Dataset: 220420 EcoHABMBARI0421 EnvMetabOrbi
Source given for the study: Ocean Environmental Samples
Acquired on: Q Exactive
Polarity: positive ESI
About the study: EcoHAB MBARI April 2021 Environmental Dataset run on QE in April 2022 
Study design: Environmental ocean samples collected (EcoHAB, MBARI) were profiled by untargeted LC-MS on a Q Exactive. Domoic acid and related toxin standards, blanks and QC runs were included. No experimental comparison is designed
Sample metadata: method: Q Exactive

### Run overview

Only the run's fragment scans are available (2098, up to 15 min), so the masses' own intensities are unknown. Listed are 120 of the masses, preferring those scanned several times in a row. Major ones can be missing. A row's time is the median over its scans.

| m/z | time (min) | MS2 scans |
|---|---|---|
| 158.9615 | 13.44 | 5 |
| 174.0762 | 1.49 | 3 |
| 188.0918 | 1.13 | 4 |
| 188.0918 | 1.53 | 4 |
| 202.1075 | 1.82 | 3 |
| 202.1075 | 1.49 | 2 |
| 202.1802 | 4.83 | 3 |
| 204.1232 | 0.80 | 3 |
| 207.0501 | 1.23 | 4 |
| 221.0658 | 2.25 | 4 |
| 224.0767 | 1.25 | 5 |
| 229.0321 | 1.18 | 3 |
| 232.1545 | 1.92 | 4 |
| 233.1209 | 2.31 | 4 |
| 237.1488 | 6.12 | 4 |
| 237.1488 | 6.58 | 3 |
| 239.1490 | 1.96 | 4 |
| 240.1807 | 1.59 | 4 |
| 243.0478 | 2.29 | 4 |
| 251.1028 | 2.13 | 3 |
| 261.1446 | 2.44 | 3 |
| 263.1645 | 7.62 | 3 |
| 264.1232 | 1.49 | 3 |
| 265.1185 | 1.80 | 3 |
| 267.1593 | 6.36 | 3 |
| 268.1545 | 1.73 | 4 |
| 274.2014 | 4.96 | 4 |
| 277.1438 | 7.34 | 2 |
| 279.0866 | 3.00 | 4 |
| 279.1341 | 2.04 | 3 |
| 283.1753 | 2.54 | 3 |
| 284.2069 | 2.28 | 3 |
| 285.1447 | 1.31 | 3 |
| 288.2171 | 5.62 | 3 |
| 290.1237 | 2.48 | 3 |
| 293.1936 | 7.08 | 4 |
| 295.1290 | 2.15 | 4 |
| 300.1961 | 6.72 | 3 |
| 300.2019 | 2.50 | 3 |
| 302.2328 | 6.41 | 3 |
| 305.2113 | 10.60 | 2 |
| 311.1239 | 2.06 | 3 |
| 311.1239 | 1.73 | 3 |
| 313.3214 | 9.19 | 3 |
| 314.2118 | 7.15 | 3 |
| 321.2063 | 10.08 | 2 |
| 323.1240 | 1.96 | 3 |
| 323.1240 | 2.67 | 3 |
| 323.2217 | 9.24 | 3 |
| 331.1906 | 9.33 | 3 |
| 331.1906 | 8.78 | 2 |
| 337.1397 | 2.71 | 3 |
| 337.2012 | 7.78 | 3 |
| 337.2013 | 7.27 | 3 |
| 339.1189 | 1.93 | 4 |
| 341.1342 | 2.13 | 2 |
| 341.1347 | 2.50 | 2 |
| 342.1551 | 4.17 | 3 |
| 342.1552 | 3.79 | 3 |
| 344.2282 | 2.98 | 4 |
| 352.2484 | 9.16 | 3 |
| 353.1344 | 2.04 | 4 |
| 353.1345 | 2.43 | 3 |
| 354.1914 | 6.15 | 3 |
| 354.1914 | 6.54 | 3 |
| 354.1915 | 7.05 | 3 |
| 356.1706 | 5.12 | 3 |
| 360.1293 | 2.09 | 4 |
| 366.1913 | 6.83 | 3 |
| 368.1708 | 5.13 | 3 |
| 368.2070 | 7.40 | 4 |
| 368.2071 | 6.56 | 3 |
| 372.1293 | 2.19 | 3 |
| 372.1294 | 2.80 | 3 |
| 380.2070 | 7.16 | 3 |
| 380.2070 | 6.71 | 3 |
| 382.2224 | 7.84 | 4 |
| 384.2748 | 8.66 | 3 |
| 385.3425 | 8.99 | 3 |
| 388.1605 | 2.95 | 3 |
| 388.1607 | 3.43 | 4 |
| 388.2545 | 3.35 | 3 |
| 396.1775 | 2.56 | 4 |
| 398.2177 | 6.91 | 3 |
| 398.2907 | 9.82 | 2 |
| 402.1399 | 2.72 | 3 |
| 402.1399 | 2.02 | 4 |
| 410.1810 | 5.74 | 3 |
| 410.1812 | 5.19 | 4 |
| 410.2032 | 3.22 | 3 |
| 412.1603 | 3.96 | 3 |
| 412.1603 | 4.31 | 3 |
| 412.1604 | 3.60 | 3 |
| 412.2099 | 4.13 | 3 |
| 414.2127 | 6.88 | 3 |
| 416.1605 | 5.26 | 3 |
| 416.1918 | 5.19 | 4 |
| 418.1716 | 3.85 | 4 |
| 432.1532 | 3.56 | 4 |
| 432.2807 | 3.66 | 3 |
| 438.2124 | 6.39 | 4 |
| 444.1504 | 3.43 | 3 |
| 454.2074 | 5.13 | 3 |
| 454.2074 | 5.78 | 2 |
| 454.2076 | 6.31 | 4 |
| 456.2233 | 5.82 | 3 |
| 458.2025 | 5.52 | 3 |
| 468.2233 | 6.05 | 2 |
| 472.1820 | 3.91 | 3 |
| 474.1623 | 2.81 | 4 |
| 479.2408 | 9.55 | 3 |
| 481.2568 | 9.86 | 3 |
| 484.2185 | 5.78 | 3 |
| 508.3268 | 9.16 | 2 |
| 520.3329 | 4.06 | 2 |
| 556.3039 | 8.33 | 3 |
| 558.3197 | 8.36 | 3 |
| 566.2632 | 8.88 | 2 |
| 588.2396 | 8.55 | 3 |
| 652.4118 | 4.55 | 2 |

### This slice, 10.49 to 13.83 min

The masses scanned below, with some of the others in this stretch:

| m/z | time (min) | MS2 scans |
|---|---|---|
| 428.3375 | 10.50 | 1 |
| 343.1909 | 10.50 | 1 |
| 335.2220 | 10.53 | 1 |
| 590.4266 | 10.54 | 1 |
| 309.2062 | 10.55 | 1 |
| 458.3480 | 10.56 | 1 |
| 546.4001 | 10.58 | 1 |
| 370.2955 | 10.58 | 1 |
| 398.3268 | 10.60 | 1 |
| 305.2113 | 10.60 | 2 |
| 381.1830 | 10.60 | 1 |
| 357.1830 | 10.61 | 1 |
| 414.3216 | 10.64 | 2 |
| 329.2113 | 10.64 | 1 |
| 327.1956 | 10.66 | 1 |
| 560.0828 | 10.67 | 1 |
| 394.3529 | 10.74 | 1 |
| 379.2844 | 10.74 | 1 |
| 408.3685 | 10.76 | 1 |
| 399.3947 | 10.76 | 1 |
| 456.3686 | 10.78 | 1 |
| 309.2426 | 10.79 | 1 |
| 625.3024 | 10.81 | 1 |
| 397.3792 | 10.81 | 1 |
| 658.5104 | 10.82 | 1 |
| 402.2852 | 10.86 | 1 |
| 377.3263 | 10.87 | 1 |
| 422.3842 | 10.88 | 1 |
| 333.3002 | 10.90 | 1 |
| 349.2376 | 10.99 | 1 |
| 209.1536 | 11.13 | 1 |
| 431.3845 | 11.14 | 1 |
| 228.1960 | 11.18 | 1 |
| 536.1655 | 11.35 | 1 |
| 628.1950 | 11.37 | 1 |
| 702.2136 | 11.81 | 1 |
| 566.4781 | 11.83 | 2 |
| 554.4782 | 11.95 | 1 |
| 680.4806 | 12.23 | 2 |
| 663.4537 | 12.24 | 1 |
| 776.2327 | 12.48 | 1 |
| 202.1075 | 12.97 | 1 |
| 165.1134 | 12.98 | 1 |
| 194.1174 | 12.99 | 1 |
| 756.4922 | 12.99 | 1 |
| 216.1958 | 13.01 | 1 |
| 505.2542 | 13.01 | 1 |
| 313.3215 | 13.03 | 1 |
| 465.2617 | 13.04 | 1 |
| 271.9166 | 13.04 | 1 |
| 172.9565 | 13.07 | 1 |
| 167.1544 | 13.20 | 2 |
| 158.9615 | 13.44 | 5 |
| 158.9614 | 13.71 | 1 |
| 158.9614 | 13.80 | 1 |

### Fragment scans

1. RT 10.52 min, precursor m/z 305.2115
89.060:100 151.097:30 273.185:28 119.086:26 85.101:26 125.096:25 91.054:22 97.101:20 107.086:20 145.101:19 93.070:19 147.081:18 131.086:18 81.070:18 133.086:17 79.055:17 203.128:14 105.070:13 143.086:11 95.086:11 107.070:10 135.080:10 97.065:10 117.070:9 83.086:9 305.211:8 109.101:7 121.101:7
Ion C19H29O3+, likely [M+H]+ of C19H28O3; structure open. Estimated probability 0.75.
Peaks:
- m/z 79.055 C6H7+
- m/z 81.070 C6H9+
- m/z 83.086 C6H11+
- m/z 85.101 C6H13+
- m/z 91.054 C7H7+
- m/z 93.070 C7H9+
- m/z 95.086 C7H11+
- m/z 97.065 C6H9O+
- m/z 97.101 C7H13+
- m/z 105.070 C8H9+
- m/z 107.070 C4H11O3+
- m/z 107.086 C8H11+
- m/z 109.101 C8H13+
- m/z 117.070 C9H9+
- m/z 119.086 C9H11+
- m/z 121.101 C9H13+
- m/z 125.096 C8H13O+
- m/z 131.086 C10H11+
- m/z 135.080 C9H11O+
- m/z 143.086 C11H11+
- m/z 145.101 C11H13+
- m/z 147.081 C10H11O+
- m/z 273.185 C18H25O2+
- m/z 305.211 C19H29O3+ (precursor)

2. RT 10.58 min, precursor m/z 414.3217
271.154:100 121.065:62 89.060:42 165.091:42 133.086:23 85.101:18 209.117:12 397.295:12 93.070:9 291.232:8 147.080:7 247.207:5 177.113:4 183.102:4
Ion C23H44NO5+, likely [M+NH4]+ of C23H40O5; structure open. Estimated probability 1.00.
Peaks:
- m/z 85.101 C6H13+
- m/z 93.070 C7H9+
- m/z 121.065 C8H9O+
- m/z 147.080 C10H11O+
- m/z 165.091 C10H13O2+
- m/z 183.102 C10H15O3+
- m/z 209.117 C12H17O3+
- m/z 271.154 C14H23O5+
- m/z 397.295 C23H41O5+

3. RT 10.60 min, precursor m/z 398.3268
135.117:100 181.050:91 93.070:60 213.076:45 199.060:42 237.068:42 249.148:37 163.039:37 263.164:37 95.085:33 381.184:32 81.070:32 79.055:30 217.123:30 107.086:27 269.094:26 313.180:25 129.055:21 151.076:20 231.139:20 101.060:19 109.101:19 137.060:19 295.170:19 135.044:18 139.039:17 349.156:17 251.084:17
Ion C23H44NO4+, likely [M+NH4]+ of C23H40O4; structure open. Estimated probability 0.72.
Peaks:
- m/z 79.055 C6H7+
- m/z 81.070 C6H9+
- m/z 93.070 C7H9+
- m/z 95.085 C7H11+
- m/z 101.060 C5H9O2+
- m/z 107.086 C8H11+
- m/z 109.101 C8H13+
- m/z 129.055 C6H9O3+
- m/z 135.044 C8H7O2+
- m/z 135.117 C10H15+
- m/z 137.060 C8H9O2+
- m/z 139.039 C7H7O3+
- m/z 151.076 C9H11O2+
- m/z 217.123 C14H17O2+

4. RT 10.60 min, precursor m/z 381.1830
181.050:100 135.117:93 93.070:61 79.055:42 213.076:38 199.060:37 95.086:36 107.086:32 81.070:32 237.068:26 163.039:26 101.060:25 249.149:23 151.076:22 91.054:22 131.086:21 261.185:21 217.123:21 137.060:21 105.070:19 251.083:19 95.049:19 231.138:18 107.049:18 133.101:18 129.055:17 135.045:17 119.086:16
Fragments with one fitting formula: 151.076 C9H11O2+, 137.060 C8H9O2+, 135.117 C10H15+, 133.101 C10H13+, 131.086 C10H11+, 129.055 C6H9O3+, 119.086 C9H11+, 107.086 C8H11+, 107.049 C7H7O+, 105.070 C8H9+, 101.060 C5H9O2+, 95.086 C7H11+, 95.049 C6H7O+, 93.070 C7H9+, 91.054 C7H7+, 81.070 C6H9+, 79.055 C6H7+. Possible markers: 91.054 (benzyl or tropylium). Tentative formulas, best first: C20H30O5P+ 0.29. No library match.

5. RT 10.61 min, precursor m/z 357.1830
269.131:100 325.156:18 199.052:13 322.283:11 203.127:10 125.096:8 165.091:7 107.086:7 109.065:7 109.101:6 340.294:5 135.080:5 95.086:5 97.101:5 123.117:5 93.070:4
Precursor loses CH4O to 325.156. Fragments with one fitting formula: 165.091 C10H13O2+, 135.080 C9H11O+, 125.096 C8H13O+, 109.101 C8H13+, 109.065 C7H9O+, 107.086 C8H11+. Tentative formulas, best first: C18H30O5P+ 0.45. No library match.

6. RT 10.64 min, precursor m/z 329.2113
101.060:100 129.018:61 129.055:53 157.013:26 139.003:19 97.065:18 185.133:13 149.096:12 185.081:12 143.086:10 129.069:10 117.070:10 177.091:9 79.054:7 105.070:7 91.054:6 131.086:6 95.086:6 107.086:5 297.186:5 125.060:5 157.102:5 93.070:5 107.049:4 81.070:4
Tentatively the lipid FA 20:7;O methyl ester (C21H28O3, [M+H]+). Estimated probability 0.55.
Peaks:
- m/z 79.054 C6H7+
- m/z 81.070 C6H9+
- m/z 91.054 C7H7+
- m/z 93.070 C7H9+
- m/z 95.086 C7H11+
- m/z 97.065 C6H9O+
- m/z 101.060 C5H9O2+
- m/z 105.070 C8H9+
- m/z 107.049 C7H7O+
- m/z 107.086 C8H11+
- m/z 117.070 C9H9+
- m/z 125.060 C7H9O2+
- m/z 129.055 C6H9O3+
- m/z 129.069 C10H9+
- m/z 131.086 C10H11+
- m/z 143.086 C11H11+
- m/z 149.096 C10H13O+
- m/z 157.102 C12H13+
- m/z 177.091 C11H13O2+
- m/z 185.133 C14H17+
- m/z 297.186 C20H25O2+

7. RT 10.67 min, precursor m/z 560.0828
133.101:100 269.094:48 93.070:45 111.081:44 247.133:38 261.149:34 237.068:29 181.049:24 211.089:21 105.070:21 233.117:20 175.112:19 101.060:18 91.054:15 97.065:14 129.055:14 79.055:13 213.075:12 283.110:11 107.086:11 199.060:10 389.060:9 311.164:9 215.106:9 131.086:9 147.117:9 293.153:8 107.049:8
Fragments with one fitting formula: 147.117 C11H15+, 133.101 C10H13+, 131.086 C10H11+, 129.055 C6H9O3+, 111.081 C7H11O+, 107.086 C8H11+, 107.049 C7H7O+, 105.070 C8H9+, 101.060 C5H9O2+, 97.065 C6H9O+, 93.070 C7H9+, 91.054 C7H7+, 79.055 C6H7+. Possible markers: 91.054 (benzyl or tropylium). No confident formula. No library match.

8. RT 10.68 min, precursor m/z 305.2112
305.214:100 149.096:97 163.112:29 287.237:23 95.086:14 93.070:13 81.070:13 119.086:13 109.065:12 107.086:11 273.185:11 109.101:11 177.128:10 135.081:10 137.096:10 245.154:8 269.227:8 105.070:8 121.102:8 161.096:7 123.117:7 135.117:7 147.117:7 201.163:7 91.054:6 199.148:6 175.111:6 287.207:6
Precursor loses CH4O to 273.185. Tentative formulas, best first: C19H29O3+ 0.83. Under C19H29O3+: assigned product ions: 273.185 C18H25O2+, 245.154 C16H21O2+, 199.148 C15H19+, 177.128 C12H17O+, 175.111 C12H15O+, 163.112 C11H15O+, 161.096 C11H13O+, 149.096 C10H13O+, 147.117 C11H15+, 137.096 C9H13O+, 135.117 C10H15+, 135.081 C9H11O+, 123.117 C9H15+, 121.102 C9H13+, 119.086 C9H11+, 109.101 C8H13+, 109.065 C7H9O+, 107.086 C8H11+, 105.070 C8H9+, 95.086 C7H11+, 93.070 C7H9+, 91.054 C7H7+, 81.070 C6H9+. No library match. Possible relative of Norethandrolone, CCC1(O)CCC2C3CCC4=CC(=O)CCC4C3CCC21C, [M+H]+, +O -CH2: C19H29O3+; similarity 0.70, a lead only.

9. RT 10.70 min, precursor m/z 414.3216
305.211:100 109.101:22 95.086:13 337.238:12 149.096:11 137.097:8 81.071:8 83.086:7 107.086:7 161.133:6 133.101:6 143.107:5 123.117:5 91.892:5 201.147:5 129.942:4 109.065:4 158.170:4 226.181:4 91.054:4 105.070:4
Ion C23H44NO5+, likely [M+NH4]+ of C23H40O5; structure open. Some main peaks are unassigned, so the spectrum may be mixed.

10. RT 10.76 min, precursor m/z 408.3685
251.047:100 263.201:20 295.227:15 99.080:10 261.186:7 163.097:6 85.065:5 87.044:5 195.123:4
Tentative composition C22H50NO5+. A better scan would help confirm this. Some main peaks are unassigned, so the spectrum may be mixed.

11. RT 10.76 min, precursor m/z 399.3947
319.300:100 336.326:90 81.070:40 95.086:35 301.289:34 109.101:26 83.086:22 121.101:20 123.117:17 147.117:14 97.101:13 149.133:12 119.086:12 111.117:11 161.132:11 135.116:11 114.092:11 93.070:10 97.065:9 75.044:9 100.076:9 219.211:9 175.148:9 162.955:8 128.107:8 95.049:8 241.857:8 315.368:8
Fragments with one fitting formula: 161.132 C12H17+, 149.133 C11H17+, 147.117 C11H15+, 128.107 C7H14NO+, 123.117 C9H15+, 121.101 C9H13+, 119.086 C9H11+, 114.092 C6H12NO+, 111.117 C8H15+, 109.101 C8H13+, 100.076 C5H10NO+, 97.101 C7H13+, 97.065 C6H9O+, 95.086 C7H11+, 95.049 C6H7O+, 93.070 C7H9+, 83.086 C6H11+, 81.070 C6H9+, 75.044 C3H7O2+. Tentative formulas, best first: C24H51N2O2+ 0.45. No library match.

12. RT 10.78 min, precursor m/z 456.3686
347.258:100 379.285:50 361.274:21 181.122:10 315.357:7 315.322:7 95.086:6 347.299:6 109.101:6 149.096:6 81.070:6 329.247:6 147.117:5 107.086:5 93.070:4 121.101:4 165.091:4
Fragments with one fitting formula: 149.096 C10H13O+, 147.117 C11H15+, 109.101 C8H13+, 95.086 C7H11+, 81.070 C6H9+. Tentative formulas, best first: C26H50NO5+ 0.27. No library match.

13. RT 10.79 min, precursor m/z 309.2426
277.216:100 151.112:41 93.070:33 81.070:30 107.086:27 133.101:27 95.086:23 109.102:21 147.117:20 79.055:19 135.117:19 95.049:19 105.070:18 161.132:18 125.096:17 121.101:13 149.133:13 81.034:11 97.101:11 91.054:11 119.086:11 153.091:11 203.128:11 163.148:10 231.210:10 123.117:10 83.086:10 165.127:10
Probably FA 18:3;O methyl ester, C19H32O3, as [M+H]+. Estimated probability 0.74.
Peaks:
- m/z 79.055 C6H7+
- m/z 81.034 C5H5O+
- m/z 81.070 C6H9+
- m/z 83.086 C6H11+
- m/z 91.054 C7H7+
- m/z 93.070 C7H9+
- m/z 95.049 C6H7O+
- m/z 95.086 C7H11+
- m/z 97.101 C7H13+
- m/z 105.070 C8H9+
- m/z 107.086 C8H11+
- m/z 109.102 C8H13+
- m/z 119.086 C9H11+
- m/z 121.101 C9H13+
- m/z 123.117 C9H15+
- m/z 125.096 C8H13O+
- m/z 133.101 C10H13+
- m/z 135.117 C10H15+
- m/z 147.117 C11H15+
- m/z 149.133 C11H17+
- m/z 151.112 C10H15O+
- m/z 153.091 C9H13O2+
- m/z 161.132 C12H17+
- m/z 163.148 C12H19+
- m/z 165.127 C11H17O+
- m/z 231.210 C17H27+
- m/z 277.216 C18H29O2+

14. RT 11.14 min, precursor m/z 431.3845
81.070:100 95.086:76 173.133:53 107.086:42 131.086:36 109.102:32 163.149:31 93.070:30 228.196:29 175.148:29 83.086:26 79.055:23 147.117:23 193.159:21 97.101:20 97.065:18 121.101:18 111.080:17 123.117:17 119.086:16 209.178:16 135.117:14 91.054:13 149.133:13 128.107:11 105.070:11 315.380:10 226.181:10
Tentative formulas, best first: C24H51N2O4+ 0.73. Under C24H51N2O4+: peaks explained: 228.196 C13H26NO2+, 226.181 C13H24NO2+, 193.159 C13H21O+, 175.148 C13H19+, 173.133 C13H17+, 163.149 C12H19+, 149.133 C11H17+, 147.117 C11H15+, 135.117 C10H15+, 131.086 C10H11+, 128.107 C7H14NO+, 123.117 C9H15+, 121.101 C9H13+, 119.086 C9H11+, 111.080 C7H11O+, 109.102 C8H13+, 107.086 C8H11+, 105.070 C8H9+, 97.101 C7H13+, 97.065 C6H9O+, 95.086 C7H11+, 93.070 C7H9+, 91.054 C7H7+, 83.086 C6H11+, 81.070 C6H9+, 79.055 C6H7+. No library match.

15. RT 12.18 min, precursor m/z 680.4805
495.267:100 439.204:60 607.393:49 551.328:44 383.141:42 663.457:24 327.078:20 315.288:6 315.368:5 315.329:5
Likely Tris(2,4-di-tert-butylphenyl)phosphate, CC(C)(C)c1ccc(OP(=O)(Oc2ccc(C(C)(C)C)cc2C(C)(C)C)Oc2ccc(C(C)(C)C)cc2C(C)(C)C)c(C(C)(C)C)c1 (C42H63O4P, [M+NH4]+). Estimated probability 0.83. Class: Organic phosphoric acids and derivatives.
Peaks:
- m/z 327.078 C18H16O4P+
- m/z 383.141 C22H24O4P+
- m/z 439.204 C26H32O4P+
- m/z 495.267 C30H40O4P+
- m/z 551.328 C34H48O4P+
- m/z 607.393 C38H56O4P+
- m/z 663.457 C42H64O4P+
Possible structures for C42H63O4P [M+NH4]+ (probability):
- Tris(2,4-di-tert-butylphenyl)phosphate, CC(C)(C)c1ccc(OP(=O)(Oc2ccc(C(C)(C)C)cc2C(C)(C)C)Oc2ccc(C(C)(C)C)cc2C(C)(C)C)c(C(C)(C)C)c1, p=0.83
- none of these, p=0.17

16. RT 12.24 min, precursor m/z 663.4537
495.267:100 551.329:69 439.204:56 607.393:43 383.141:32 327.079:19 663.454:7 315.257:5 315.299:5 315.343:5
Comes out with scan 15, and the two masses fit one molecule, C42H63O4P, as [M+NH4]+ there and [M+H]+ here. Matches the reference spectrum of Tris(2,4-di-tert-butylphenyl)phosphate. Formula C42H63O4P, ion [M+H]+, structure c1c(C(C)(C)C)ccc(OP(=O)(Oc2ccc(C(C)(C)C)cc2C(C)(C)C)Oc2ccc(C(C)(C)C)cc2C(C)(C)C)c1C(C)(C)C. (Organic phosphoric acids and derivatives).
Peaks:
- m/z 383.141 C22H24O4P+
- m/z 439.204 C26H32O4P+
- m/z 495.267 C30H40O4P+
- m/z 551.329 C34H48O4P+
- m/z 607.393 C38H56O4P+
- m/z 663.454 C42H64O4P+ (precursor)

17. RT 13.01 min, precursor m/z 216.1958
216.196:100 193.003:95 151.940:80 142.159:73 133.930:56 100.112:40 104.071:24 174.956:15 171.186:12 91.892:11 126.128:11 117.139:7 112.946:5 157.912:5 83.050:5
Ion C12H26NO2+, likely [M+H]+ of C12H25NO2; structure open.

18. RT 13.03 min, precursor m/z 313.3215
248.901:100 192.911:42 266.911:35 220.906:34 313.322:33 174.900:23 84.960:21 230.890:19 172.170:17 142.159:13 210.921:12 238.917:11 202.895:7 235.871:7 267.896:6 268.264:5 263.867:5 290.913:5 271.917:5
Ion C19H41N2O+, likely [M+H]+ of C19H40N2O; structure open. Some main peaks are unassigned, so the spectrum may be mixed.

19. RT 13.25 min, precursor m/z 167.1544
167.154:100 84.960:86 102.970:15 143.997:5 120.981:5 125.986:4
Tentative composition C10H19N2+. This spectrum alone may not be enough to confirm it. Some main peaks are unassigned, so the spectrum may be mixed.

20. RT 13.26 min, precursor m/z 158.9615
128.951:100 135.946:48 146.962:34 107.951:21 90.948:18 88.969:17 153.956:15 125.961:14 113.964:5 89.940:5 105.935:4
Reads as salt cluster ion. Estimated probability 0.80.

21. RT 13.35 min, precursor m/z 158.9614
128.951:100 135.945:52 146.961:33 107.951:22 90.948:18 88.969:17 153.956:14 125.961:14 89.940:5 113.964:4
Reads as salt cluster ion. Estimated probability 0.80.

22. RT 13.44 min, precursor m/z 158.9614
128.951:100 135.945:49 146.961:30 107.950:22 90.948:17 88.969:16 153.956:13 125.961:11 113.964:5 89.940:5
Reads as salt cluster ion. Estimated probability 0.80.

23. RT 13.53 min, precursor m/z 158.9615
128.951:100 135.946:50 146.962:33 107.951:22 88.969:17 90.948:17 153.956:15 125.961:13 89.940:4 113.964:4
Reads as salt cluster ion. Estimated probability 0.80.

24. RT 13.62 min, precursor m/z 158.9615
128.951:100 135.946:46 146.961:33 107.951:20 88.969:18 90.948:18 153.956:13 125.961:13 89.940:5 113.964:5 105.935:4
Reads as salt cluster ion. Estimated probability 0.80.

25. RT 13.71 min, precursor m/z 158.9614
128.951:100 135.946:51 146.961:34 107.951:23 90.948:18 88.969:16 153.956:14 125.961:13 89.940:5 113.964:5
Reads as salt cluster ion. Estimated probability 0.80.

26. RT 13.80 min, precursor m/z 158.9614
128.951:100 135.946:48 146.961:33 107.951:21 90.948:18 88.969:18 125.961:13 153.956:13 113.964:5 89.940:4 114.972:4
Reads as salt cluster ion. Estimated probability 0.80.

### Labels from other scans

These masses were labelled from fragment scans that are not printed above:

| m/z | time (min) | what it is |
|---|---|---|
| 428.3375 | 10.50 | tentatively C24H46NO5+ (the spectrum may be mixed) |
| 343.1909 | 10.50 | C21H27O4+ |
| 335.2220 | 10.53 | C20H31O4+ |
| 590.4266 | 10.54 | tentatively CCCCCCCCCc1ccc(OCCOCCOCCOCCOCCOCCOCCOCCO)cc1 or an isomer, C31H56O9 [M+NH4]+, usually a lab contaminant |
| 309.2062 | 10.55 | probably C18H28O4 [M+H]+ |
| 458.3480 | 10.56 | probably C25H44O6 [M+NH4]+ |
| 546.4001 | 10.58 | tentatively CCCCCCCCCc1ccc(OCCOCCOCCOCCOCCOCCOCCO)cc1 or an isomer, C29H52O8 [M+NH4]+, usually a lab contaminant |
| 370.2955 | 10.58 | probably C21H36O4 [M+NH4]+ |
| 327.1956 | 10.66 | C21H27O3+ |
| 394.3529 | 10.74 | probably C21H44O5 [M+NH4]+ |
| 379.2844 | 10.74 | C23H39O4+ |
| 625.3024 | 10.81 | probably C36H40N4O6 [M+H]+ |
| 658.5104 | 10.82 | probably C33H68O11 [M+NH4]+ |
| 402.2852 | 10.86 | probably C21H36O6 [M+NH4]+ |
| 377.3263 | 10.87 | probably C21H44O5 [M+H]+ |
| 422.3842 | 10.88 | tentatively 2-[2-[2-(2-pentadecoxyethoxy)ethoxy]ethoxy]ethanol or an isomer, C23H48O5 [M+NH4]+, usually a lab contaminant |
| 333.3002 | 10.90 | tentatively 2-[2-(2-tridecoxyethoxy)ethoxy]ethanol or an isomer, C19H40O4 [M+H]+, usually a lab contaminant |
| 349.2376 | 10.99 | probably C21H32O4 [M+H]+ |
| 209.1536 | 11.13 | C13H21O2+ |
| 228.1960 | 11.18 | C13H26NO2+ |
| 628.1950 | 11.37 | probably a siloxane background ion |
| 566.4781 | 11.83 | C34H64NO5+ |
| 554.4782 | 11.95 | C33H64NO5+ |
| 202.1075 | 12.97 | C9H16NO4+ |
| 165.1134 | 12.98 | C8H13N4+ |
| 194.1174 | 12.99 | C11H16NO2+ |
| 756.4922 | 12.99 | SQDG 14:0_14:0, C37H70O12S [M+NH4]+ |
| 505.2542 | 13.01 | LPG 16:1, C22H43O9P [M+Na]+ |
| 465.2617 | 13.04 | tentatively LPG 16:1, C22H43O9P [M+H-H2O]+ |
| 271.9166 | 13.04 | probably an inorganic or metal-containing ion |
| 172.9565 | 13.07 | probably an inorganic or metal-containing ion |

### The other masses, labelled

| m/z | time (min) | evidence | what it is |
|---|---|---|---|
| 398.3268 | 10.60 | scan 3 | probably C23H40O4 [M+NH4]+ |
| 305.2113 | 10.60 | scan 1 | probably C19H28O3 [M+H]+ |
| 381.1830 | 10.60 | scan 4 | unlabelled |
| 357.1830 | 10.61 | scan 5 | unlabelled |
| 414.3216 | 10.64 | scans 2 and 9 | probably C23H40O5 [M+NH4]+ |
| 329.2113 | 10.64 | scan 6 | tentatively FA 20:7;O methyl ester, C21H28O3 [M+H]+ |
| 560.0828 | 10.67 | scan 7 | unlabelled |
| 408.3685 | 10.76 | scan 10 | tentatively C22H50NO5+ (the spectrum may be mixed) |
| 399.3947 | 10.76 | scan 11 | unlabelled |
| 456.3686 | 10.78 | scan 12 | unlabelled |
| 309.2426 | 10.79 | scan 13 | likely FA 18:3;O methyl ester, C19H32O3 [M+H]+ |
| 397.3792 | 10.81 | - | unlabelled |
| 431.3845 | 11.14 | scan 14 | unlabelled |
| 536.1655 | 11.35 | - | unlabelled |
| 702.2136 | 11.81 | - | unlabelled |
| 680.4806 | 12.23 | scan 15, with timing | probably [M+NH4]+ of the molecule that gives 663.4537 (putatively Tris(2,4-di-tert-butylphenyl)phosphate), usually a lab contaminant |
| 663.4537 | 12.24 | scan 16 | putatively Tris(2,4-di-tert-butylphenyl)phosphate, C42H63O4P [M+H]+, usually a lab contaminant |
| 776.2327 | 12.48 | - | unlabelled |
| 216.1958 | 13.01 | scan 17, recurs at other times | probably C12H25NO2 [M+H]+ (perhaps background, or a peak's tail) |
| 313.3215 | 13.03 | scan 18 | probably C19H40N2O [M+H]+ (the spectrum may be mixed) |
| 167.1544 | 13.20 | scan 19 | tentatively C10H19N2+ (the spectrum may be mixed) |
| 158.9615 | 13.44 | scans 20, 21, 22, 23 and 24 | probably a salt cluster ion |
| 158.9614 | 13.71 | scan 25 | probably a salt cluster ion |
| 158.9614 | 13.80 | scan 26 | probably a salt cluster ion |

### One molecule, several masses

- At 12.24 min, 2 masses probably come from one molecule, putatively Tris(2,4-di-tert-butylphenyl)phosphate (C42H63O4P), usually a lab contaminant: 663.4537 [M+H]+ and 680.4806 [M+NH4]+.